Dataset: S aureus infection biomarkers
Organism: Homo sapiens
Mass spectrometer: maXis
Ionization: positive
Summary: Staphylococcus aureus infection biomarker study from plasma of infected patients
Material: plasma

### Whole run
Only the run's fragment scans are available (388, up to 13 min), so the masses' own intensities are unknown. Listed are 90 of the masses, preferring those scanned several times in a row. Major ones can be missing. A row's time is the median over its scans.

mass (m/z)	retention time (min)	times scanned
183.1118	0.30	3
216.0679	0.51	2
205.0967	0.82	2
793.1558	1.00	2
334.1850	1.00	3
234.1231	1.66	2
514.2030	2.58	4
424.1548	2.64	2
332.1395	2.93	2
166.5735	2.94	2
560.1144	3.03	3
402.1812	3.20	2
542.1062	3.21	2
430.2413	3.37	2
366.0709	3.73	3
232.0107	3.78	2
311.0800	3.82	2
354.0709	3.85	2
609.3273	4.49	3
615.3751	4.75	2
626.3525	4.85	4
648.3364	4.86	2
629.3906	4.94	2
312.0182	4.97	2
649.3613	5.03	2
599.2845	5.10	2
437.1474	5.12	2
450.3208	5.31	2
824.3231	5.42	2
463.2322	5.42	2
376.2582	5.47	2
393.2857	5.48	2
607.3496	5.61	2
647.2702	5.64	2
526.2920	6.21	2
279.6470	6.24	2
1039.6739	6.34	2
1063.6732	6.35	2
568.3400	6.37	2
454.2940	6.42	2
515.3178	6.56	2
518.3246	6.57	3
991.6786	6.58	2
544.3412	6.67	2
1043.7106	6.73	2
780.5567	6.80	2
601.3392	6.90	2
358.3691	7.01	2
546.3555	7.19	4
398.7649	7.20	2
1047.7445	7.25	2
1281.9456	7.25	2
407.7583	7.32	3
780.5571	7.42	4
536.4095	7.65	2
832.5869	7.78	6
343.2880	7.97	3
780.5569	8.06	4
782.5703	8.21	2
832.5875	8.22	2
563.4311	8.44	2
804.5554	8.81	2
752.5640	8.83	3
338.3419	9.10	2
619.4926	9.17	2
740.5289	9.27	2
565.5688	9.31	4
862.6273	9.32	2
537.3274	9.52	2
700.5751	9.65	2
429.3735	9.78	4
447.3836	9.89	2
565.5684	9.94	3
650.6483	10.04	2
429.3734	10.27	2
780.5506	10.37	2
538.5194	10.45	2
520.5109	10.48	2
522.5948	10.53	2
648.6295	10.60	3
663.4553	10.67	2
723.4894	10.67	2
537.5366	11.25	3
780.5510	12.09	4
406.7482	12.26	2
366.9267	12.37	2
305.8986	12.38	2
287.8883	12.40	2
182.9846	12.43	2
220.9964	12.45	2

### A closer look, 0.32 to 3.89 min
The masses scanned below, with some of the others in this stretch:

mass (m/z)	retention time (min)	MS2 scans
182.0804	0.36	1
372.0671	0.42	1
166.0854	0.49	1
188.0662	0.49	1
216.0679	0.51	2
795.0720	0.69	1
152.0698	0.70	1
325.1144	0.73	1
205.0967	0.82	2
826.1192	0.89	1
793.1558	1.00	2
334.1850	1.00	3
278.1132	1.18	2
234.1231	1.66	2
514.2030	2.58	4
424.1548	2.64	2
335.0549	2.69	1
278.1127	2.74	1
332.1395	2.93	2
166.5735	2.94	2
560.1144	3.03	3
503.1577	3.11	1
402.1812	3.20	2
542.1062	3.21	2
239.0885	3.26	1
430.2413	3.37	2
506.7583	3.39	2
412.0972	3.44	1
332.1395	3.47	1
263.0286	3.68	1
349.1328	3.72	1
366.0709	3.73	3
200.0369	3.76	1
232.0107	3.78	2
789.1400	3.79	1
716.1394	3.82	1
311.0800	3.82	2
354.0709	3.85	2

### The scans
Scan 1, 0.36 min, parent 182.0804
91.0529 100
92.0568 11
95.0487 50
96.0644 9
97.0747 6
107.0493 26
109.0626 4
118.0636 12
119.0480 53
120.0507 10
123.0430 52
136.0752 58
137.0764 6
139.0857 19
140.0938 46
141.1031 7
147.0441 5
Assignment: Likely Tyrosine, NC(Cc1ccc(O)cc1)C(=O)O (C9H11NO3, [M+H]+). Estimated probability 0.89. Class: Carboxylic acids and derivatives.
Fragment ions:
m/z 91.0529 C7H7+ benzyl/tropylium
m/z 95.0487 C6H7O+ from *c1ccc(O)cc1
m/z 107.0493 C7H7O+ hydroxybenzyl
m/z 118.0636 C8H8N+ (loss of CH2O2 + H2O)
m/z 119.0480 C8H7O+ (loss of CH5NO2)
m/z 123.0430 C7H7O2+ (loss of C2H5NO)
m/z 136.0752 C8H10NO+ tyrosine immonium
m/z 147.0441 C9H7O2+ (loss of H2O + NH3)
Chance of each structure for C9H11NO3 [M+H]+:
0.89 Tyrosine, NC(Cc1ccc(O)cc1)C(=O)O
0.11 something else

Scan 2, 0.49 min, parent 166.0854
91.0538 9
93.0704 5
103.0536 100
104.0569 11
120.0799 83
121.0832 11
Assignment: Tentatively Phenylalanine, NC(Cc1ccccc1)C(=O)O (C9H11NO2, [M+H]+). Estimated probability 0.68.
Fragment ions:
m/z 91.0538 C7H7+ (loss of C2H5NO2)
m/z 93.0704 C7H9+ (loss of C2H3NO2)
m/z 103.0536 C8H7+ (loss of CH5NO2)
m/z 120.0799 C8H10N+ (loss of CH2O2)
Chance of each structure for C9H11NO2 [M+H]+:
0.68 Phenylalanine, NC(Cc1ccccc1)C(=O)O
0.32 something else

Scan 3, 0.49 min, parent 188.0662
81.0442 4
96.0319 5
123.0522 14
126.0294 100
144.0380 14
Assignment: Appears at about the same time as scan 2, and the two masses fit one molecule, C9H11NO2, as [M+H]+ there and [M+Na]+ here. From this scan alone: Best ion formula, uncertain: C6H10N3O4+. This scan alone may not settle the call. Estimated probability 0.55.
Fragment ions:
m/z 81.0442 C4H5N2+ (loss of C2H5NO4)
m/z 126.0294 C4H4N3O2+ (loss of C2H6O2)
Chance of each structure for C6H9N3O4 [M+H]+:
0.43 Hydroxymetronidazole, O=[N+]([O-])c1cnc(CO)n1CCO
0.57 something else

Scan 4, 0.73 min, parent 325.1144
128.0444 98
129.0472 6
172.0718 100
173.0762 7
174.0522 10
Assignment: Best ion formula, uncertain: C16H18N2NaO4+. This scan alone may not settle the call. Estimated probability 0.90.
Fragment ions:
m/z 172.0718 C9H11NNaO+ (loss of C7H7NO3)
m/z 174.0522 C8H9NNaO2+ (loss of C8H9NO2)

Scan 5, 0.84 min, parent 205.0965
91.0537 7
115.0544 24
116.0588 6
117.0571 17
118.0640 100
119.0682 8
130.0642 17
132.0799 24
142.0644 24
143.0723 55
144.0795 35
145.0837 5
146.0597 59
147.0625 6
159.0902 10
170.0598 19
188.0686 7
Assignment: Likely Tryptophan, NC(Cc1c[nH]c2ccccc12)C(=O)O (C11H12N2O2, [M+H]+). Estimated probability 0.72. Class: Indoles and derivatives.
Fragment ions:
m/z 91.0537 C7H7+ (loss of C4H6N2O2)
m/z 115.0544 C9H7+ (loss of C2H6N2O2)
m/z 118.0640 C8H8N+ from *c1c[nH]c2ccccc12
m/z 130.0642 C9H8N+ indolylmethyl (quinolinium)
m/z 132.0799 C9H10N+ from *Cc1c[nH]c2ccccc12
m/z 142.0644 C10H8N+ (loss of CH5NO2)
m/z 144.0795 C10H10N+ (loss of CH3NO2)
m/z 146.0597 C9H8NO+ (loss of C2H5NO)
m/z 159.0902 C10H11N2+ tryptophan immonium
m/z 170.0598 C11H8NO+ (loss of H2O + NH3)
m/z 188.0686 C11H10NO2+ (loss of NH3)
Chance of each structure for C11H12N2O2 [M+H]+:
0.72 Tryptophan, NC(Cc1c[nH]c2ccccc12)C(=O)O
0.28 something else

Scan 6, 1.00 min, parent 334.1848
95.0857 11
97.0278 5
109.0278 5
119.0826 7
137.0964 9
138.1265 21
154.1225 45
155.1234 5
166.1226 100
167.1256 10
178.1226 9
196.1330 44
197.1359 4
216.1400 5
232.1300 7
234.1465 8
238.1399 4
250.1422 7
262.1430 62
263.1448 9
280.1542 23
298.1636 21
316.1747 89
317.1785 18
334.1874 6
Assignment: Likely formula C15H27NO7 ([M+H]+, ion C15H28NO7+). Estimated probability 0.90.
Fragment ions:
m/z 95.0857 C7H11+
m/z 97.0278 C5H5O2+
m/z 109.0278 C6H5O2+
m/z 137.0964 C9H13O+ (loss of C6H15NO6)
m/z 138.1265 C9H16N+ (loss of C6H12O7)
m/z 154.1225 C9H16NO+ (loss of C6H12O6)
m/z 166.1226 C10H16NO+ (loss of C5H12O6)
m/z 178.1226 C11H16NO+
m/z 196.1330 C11H18NO2+ (loss of C4H10O5)
m/z 216.1400 C14H18NO+
m/z 234.1465 C14H20NO2+
m/z 250.1422 C14H20NO3+
m/z 262.1430 C15H20NO3+
m/z 280.1542 C15H22NO4+ (loss of 3 H2O)
m/z 298.1636 C15H24NO5+ (loss of 2 H2O)
m/z 316.1747 C15H26NO6+ (loss of H2O)
m/z 334.1874 precursor

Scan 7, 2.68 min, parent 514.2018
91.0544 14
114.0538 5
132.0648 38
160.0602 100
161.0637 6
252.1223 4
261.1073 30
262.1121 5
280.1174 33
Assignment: Likely O=C(O)CN(CCN(CC(=O)O)CC(=O)O)CCN(CC(=O)O)C(COCc1ccccc1)C(=O)O (C22H31N3O11, [M+H]+). Estimated probability 0.73. Class: Carboxylic acids and derivatives.
Fragment ions:
m/z 91.0544 C7H7+ benzyl/tropylium
m/z 114.0538 C5H8NO2+
m/z 132.0648 C5H10NO3+
m/z 160.0602 C6H10NO4+ from *CCN(CC(=O)O)CC(=O)O
m/z 252.1223 C13H18NO4+
m/z 261.1073 C10H17N2O6+ from *CCN(CCN(CC(=O)O)CC(=O)O)CC(=O)O
m/z 280.1174 C14H18NO5+ from *CCN(CC(=O)O)C(COCc1ccccc1)C(=O)O
Chance of each structure for C22H31N3O11 [M+H]+:
0.73 O=C(O)CN(CCN(CC(=O)O)CC(=O)O)CCN(CC(=O)O)C(COCc1ccccc1)C(=O)O
0.27 something else

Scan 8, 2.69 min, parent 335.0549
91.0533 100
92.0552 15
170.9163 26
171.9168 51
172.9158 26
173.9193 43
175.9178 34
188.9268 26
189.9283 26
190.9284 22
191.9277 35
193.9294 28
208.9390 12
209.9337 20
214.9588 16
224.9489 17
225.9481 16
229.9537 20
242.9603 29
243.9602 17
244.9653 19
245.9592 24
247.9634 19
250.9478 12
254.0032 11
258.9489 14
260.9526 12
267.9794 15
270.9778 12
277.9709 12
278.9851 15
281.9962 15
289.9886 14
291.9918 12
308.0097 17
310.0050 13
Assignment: Reads as inorganic or metal-containing ion. Estimated probability 0.80.

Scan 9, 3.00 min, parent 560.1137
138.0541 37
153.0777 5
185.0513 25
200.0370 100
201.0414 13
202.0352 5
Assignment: Likely formula C22H23F2N3O10S ([M+H]+, ion C22H24F2N3O10S+). Estimated probability 0.74.
Chance of each structure for C22H23F2N3O10S [M+H]+:
0.17 COc1ccnc(CS(=O)c2nc3ccc(OC(F)F)cc3n2C2OC(C(=O)O)C(O)C(O)C2O)c1OC (in silico)
0.83 something else

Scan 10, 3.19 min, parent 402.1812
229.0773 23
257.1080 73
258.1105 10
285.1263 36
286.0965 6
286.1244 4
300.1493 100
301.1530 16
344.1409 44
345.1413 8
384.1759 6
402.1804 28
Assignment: Likely formula C21H24FN3O4 ([M+H]+, ion C21H25FN3O4+). Estimated probability 0.88. Class: Quinolines and derivatives.
Fragment ions:
m/z 229.0773 C13H10FN2O+ (loss of C8H15NO3)
m/z 344.1409 C18H19FN3O3+ (loss of C3H6O)
m/z 402.1804 precursor
Chance of each structure for C21H24FN3O4 [M+H]+:
0.46 CC(=O)CCN1CCN(c2cc3c(cc2F)c(=O)c(C(=O)O)cn3C2CC2)CC1
0.54 something else

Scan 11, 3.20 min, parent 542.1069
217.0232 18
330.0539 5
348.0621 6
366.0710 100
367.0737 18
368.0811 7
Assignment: Best ion formula, uncertain: C22H22F2N3O9S+. Another ion of the same compound would help confirm this. Estimated probability 0.72.
Fragment ions:
m/z 366.0710 C16H14F2N3O3S+ (loss of C6H8O6)

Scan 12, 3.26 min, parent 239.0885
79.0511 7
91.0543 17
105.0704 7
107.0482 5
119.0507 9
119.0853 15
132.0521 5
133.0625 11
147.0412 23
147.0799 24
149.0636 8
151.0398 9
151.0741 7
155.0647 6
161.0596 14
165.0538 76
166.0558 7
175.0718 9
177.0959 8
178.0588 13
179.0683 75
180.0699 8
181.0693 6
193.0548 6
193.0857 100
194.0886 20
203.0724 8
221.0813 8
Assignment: Likely formula C12H14O5 ([M+H]+, ion C12H15O5+). Estimated probability 0.77.
Fragment ions:
m/z 91.0543 C7H7+ (loss of C5H8O5)
m/z 105.0704 C8H9+ (loss of C4H6O5)
m/z 107.0482 C7H7O+ (loss of C5H8O4)
m/z 119.0507 C8H7O+ (loss of C4H8O4)
m/z 119.0853 C9H11+ (loss of C3H4O5)
m/z 147.0799 C10H11O+ (loss of C2H4O4)
m/z 151.0398 C8H7O3+ (loss of C4H8O2)
m/z 151.0741 C9H11O2+ (loss of C3H4O3)
m/z 161.0596 C10H9O2+ (loss of C2H6O3)
m/z 165.0538 C9H9O3+ (loss of C3H6O2)
m/z 179.0683 C10H11O3+ (loss of C2H4O2)
m/z 193.0857 C11H13O3+ (loss of CH2O2)
m/z 221.0813 C12H13O4+ (loss of H2O)
Chance of each structure for C12H14O5 [M+H]+:
0.40 3-carboxy-4-methyl-5-propylene-2-furanpropanoic acid, CC=Cc1oc(CCC(=O)O)c(C(=O)O)c1C
0.05 3,4-dimethyl-5-carboxyethyl-2-furanacrylic acid, Cc1c(C=CC(=O)O)oc(CCC(=O)O)c1C
0.55 something else

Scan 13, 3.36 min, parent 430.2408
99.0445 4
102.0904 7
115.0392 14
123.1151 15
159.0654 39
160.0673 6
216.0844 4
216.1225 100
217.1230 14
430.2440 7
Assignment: Likely COC(=O)CCC(=O)OCCN1C(C)(C)CC(OC(=O)CCC(=O)OC)CC1(C)C (C21H35NO8, [M+H]+). Estimated probability 0.78. Class: Carboxylic acids and derivatives.
Fragment ions:
m/z 99.0445 C5H7O2+
m/z 102.0904 C5H12NO+
m/z 115.0392 C5H7O3+ from *C(=O)CCC(=O)OC
m/z 123.1151 C9H15+
m/z 159.0654 C7H11O4+ from *CCOC(=O)CCC(=O)OC
m/z 216.0844 C9H14NO5+
m/z 216.1225 C10H18NO4+
m/z 430.2440 precursor
Chance of each structure for C21H35NO8 [M+H]+:
0.78 COC(=O)CCC(=O)OCCN1C(C)(C)CC(OC(=O)CCC(=O)OC)CC1(C)C
0.22 something else

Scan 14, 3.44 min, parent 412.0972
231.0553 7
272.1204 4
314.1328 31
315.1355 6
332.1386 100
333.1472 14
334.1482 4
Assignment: Likely sulfociprofloxacin, O=C(O)c1cn(C2CC2)c2cc(N3CCN(S(=O)(=O)O)CC3)c(F)cc2c1=O (C17H18FN3O6S, [M+H]+). Estimated probability 0.77. Class: Quinolines and derivatives.
Fragment ions:
m/z 314.1328 C17H17FN3O2+ (loss of H2O4S)
m/z 332.1386 C17H19FN3O3+ from *N1CCN(c2cc3c(cc2F)c(=O)c(C(=O)O)cn3C2CC2)CC1
Chance of each structure for C17H18FN3O6S [M+H]+:
0.77 sulfociprofloxacin, O=C(O)c1cn(C2CC2)c2cc(N3CCN(S(=O)(=O)O)CC3)c(F)cc2c1=O
0.23 something else

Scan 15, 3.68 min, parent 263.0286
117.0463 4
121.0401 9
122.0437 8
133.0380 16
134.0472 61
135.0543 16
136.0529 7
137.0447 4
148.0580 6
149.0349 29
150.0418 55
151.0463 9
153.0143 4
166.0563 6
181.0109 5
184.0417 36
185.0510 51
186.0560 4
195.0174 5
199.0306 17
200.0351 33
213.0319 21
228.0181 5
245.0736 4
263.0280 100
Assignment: Likely 6-(difluoromethoxy)-2-methylsulfonyl-1H-benzimidazole, CS(=O)(=O)c1nc2ccc(OC(F)F)cc2[nH]1 (C9H8F2N2O3S, [M+H]+). Estimated probability 0.76. Class: Benzimidazoles.
Fragment ions:
m/z 133.0380 C7H5N2O+ (loss of C2H4F2O2S)
m/z 148.0580 C6H8F2NO+ (loss of C3HNO2S)
m/z 184.0417 C8H7FNO3+ (loss of CH2FNS)
m/z 185.0510 C8H7F2N2O+ from *c1nc2ccc(OC(F)F)cc2[nH]1
m/z 195.0174 C8H4FN2O3+
m/z 199.0306 C8H5F2N2O2+ (loss of CH4OS)
m/z 213.0319 C8H9N2O3S+ (loss of CF2)
m/z 263.0280 precursor
Chance of each structure for C9H8F2N2O3S [M+H]+:
0.76 6-(difluoromethoxy)-2-methylsulfonyl-1H-benzimidazole, CS(=O)(=O)c1nc2ccc(OC(F)F)cc2[nH]1
0.24 something else

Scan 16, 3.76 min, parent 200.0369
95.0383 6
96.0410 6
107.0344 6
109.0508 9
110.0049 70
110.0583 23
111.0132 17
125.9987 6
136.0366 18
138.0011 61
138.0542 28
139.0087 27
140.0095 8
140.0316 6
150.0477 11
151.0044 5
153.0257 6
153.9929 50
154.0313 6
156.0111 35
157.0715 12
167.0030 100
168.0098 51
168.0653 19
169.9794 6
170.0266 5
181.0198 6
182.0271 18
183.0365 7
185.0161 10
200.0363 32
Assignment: Likely formula C8H9NO3S ([M+H]+, ion C8H10NO3S+). Estimated probability 0.88.
Fragment ions:
m/z 110.0049 C5H4NS+ (loss of C3H6O3)
m/z 110.0583 C6H8NO+ (loss of C2H2O2S)
m/z 125.9987 C5H4NOS+ (loss of C3H6O2)
m/z 138.0011 C6H4NOS+ (loss of C2H6O2)
m/z 138.0542 C7H8NO2+ (loss of CH2OS)
m/z 154.0313 C7H8NOS+ (loss of CH2O2)
m/z 156.0111 C6H6NO2S+ (loss of C2H4O)
m/z 168.0098 C7H6NO2S+ (loss of CH4O)
m/z 168.0653 C8H10NO3+ (loss of S)
m/z 170.0266 C7H8NO2S+ (loss of CH2O)
m/z 182.0271 C8H8NO2S+ (loss of H2O)
m/z 200.0363 precursor

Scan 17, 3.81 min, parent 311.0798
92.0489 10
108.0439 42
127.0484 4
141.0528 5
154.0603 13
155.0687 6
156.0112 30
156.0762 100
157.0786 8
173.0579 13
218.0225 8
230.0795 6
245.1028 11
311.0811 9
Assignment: Likely Sulfadimethoxine, COc1cc(NS(=O)(=O)c2ccc(N)cc2)nc(OC)n1 (C12H14N4O4S, [M+H]+). Estimated probability 0.73. Class: Benzene and substituted derivatives. This scan alone may not settle the call.
Fragment ions:
m/z 92.0489 C6H6N+ from *c1ccc(N)cc1
m/z 108.0439 C6H6NO+
m/z 127.0484 C5H7N2O2+ (loss of C7H8N2O2S)
m/z 154.0603 C6H8N3O2+ from *Nc1cc(OC)nc(OC)n1
m/z 156.0112 C6H6NO2S+ from *S(=O)(=O)c1ccc(N)cc1
m/z 156.0762 C6H10N3O2+ from *Nc1cc(OC)nc(OC)n1
m/z 218.0225 C6H8N3O4S+ from *S(=O)(=O)Nc1cc(OC)nc(OC)n1
m/z 245.1028 C12H13N4O2+ (loss of H2O2S)
m/z 311.0811 precursor
Chance of each structure for C12H14N4O4S [M+H]+:
0.73 Sulfadimethoxine, COc1cc(NS(=O)(=O)c2ccc(N)cc2)nc(OC)n1
0.08 sulphamoprine, COc1cc(OC)nc(NS(=O)(=O)c2ccc(N)cc2)n1
0.05 Sulfadoxine, COc1ncnc(NS(=O)(=O)c2ccc(N)cc2)c1OC
0.14 something else

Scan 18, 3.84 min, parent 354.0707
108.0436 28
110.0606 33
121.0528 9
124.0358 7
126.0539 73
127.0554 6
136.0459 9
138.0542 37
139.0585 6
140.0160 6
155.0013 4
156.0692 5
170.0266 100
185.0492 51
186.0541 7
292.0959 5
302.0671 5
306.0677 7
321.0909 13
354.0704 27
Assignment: Likely formula C15H13F2N3O3S ([M+H]+, ion C15H14F2N3O3S+). Estimated probability 0.77.
Fragment ions:
m/z 126.0539 C6H8NO2+
m/z 185.0492 C11H6FN2+ (loss of C4H8FNO3S)
m/z 306.0677 C14H10F2N3O3+ (loss of CH4S)
m/z 354.0704 precursor
Chance of each structure for C15H13F2N3O3S [M+H]+:
0.11 4'-O-Demethyl pantoprazole sulfide, COc1c(CSc2nc3ccc(OC(F)F)cc3[nH]2)[nH]ccc1=O
0.89 something else

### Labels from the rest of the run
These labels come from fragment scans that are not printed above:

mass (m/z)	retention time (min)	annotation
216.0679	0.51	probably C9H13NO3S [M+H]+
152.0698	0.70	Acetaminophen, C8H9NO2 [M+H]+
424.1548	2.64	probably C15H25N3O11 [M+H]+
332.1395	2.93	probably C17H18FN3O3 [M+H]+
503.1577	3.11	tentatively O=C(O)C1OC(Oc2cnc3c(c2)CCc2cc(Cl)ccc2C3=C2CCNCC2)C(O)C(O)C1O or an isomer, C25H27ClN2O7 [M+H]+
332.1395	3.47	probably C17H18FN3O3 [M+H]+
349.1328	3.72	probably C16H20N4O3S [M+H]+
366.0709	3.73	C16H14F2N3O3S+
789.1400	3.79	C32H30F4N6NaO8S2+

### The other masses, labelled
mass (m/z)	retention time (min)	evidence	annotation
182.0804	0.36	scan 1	likely Tyrosine, C9H11NO3 [M+H]+
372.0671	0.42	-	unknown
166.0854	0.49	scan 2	tentatively Phenylalanine, C9H11NO2 [M+H]+
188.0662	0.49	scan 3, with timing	tentatively C6H10N3O4+, though it may just be [M+Na]+ of the molecule that gives 166.0854 (tentatively Phenylalanine)
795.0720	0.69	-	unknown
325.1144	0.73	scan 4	tentatively C16H18N2NaO4+
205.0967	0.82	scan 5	likely Tryptophan, C11H12N2O2 [M+H]+
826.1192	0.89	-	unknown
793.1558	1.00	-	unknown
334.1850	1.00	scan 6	probably C15H27NO7 [M+H]+
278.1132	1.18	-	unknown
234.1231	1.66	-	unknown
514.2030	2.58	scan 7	likely O=C(O)CN(CCN(CC(=O)O)CC(=O)O)CCN(CC(=O)O)C(COCc1ccccc1)C(=O)O, C22H31N3O11 [M+H]+
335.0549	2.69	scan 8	probably an inorganic or metal-containing ion
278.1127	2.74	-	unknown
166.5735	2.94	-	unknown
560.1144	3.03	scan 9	probably C22H23F2N3O10S [M+H]+
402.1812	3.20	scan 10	probably C21H24FN3O4 [M+H]+
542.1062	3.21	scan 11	tentatively C22H22F2N3O9S+
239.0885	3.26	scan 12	probably C12H14O5 [M+H]+
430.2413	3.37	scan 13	likely COC(=O)CCC(=O)OCCN1C(C)(C)CC(OC(=O)CCC(=O)OC)CC1(C)C, C21H35NO8 [M+H]+, usually a lab contaminant
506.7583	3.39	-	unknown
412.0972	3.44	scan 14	likely sulfociprofloxacin, C17H18FN3O6S [M+H]+
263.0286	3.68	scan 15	likely 6-(difluoromethoxy)-2-methylsulfonyl-1H-benzimidazole, C9H8F2N2O3S [M+H]+
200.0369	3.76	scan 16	probably C8H9NO3S [M+H]+
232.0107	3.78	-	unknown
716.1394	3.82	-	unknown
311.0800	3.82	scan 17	likely Sulfadimethoxine, C12H14N4O4S [M+H]+, often an added standard
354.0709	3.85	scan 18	probably C15H13F2N3O3S [M+H]+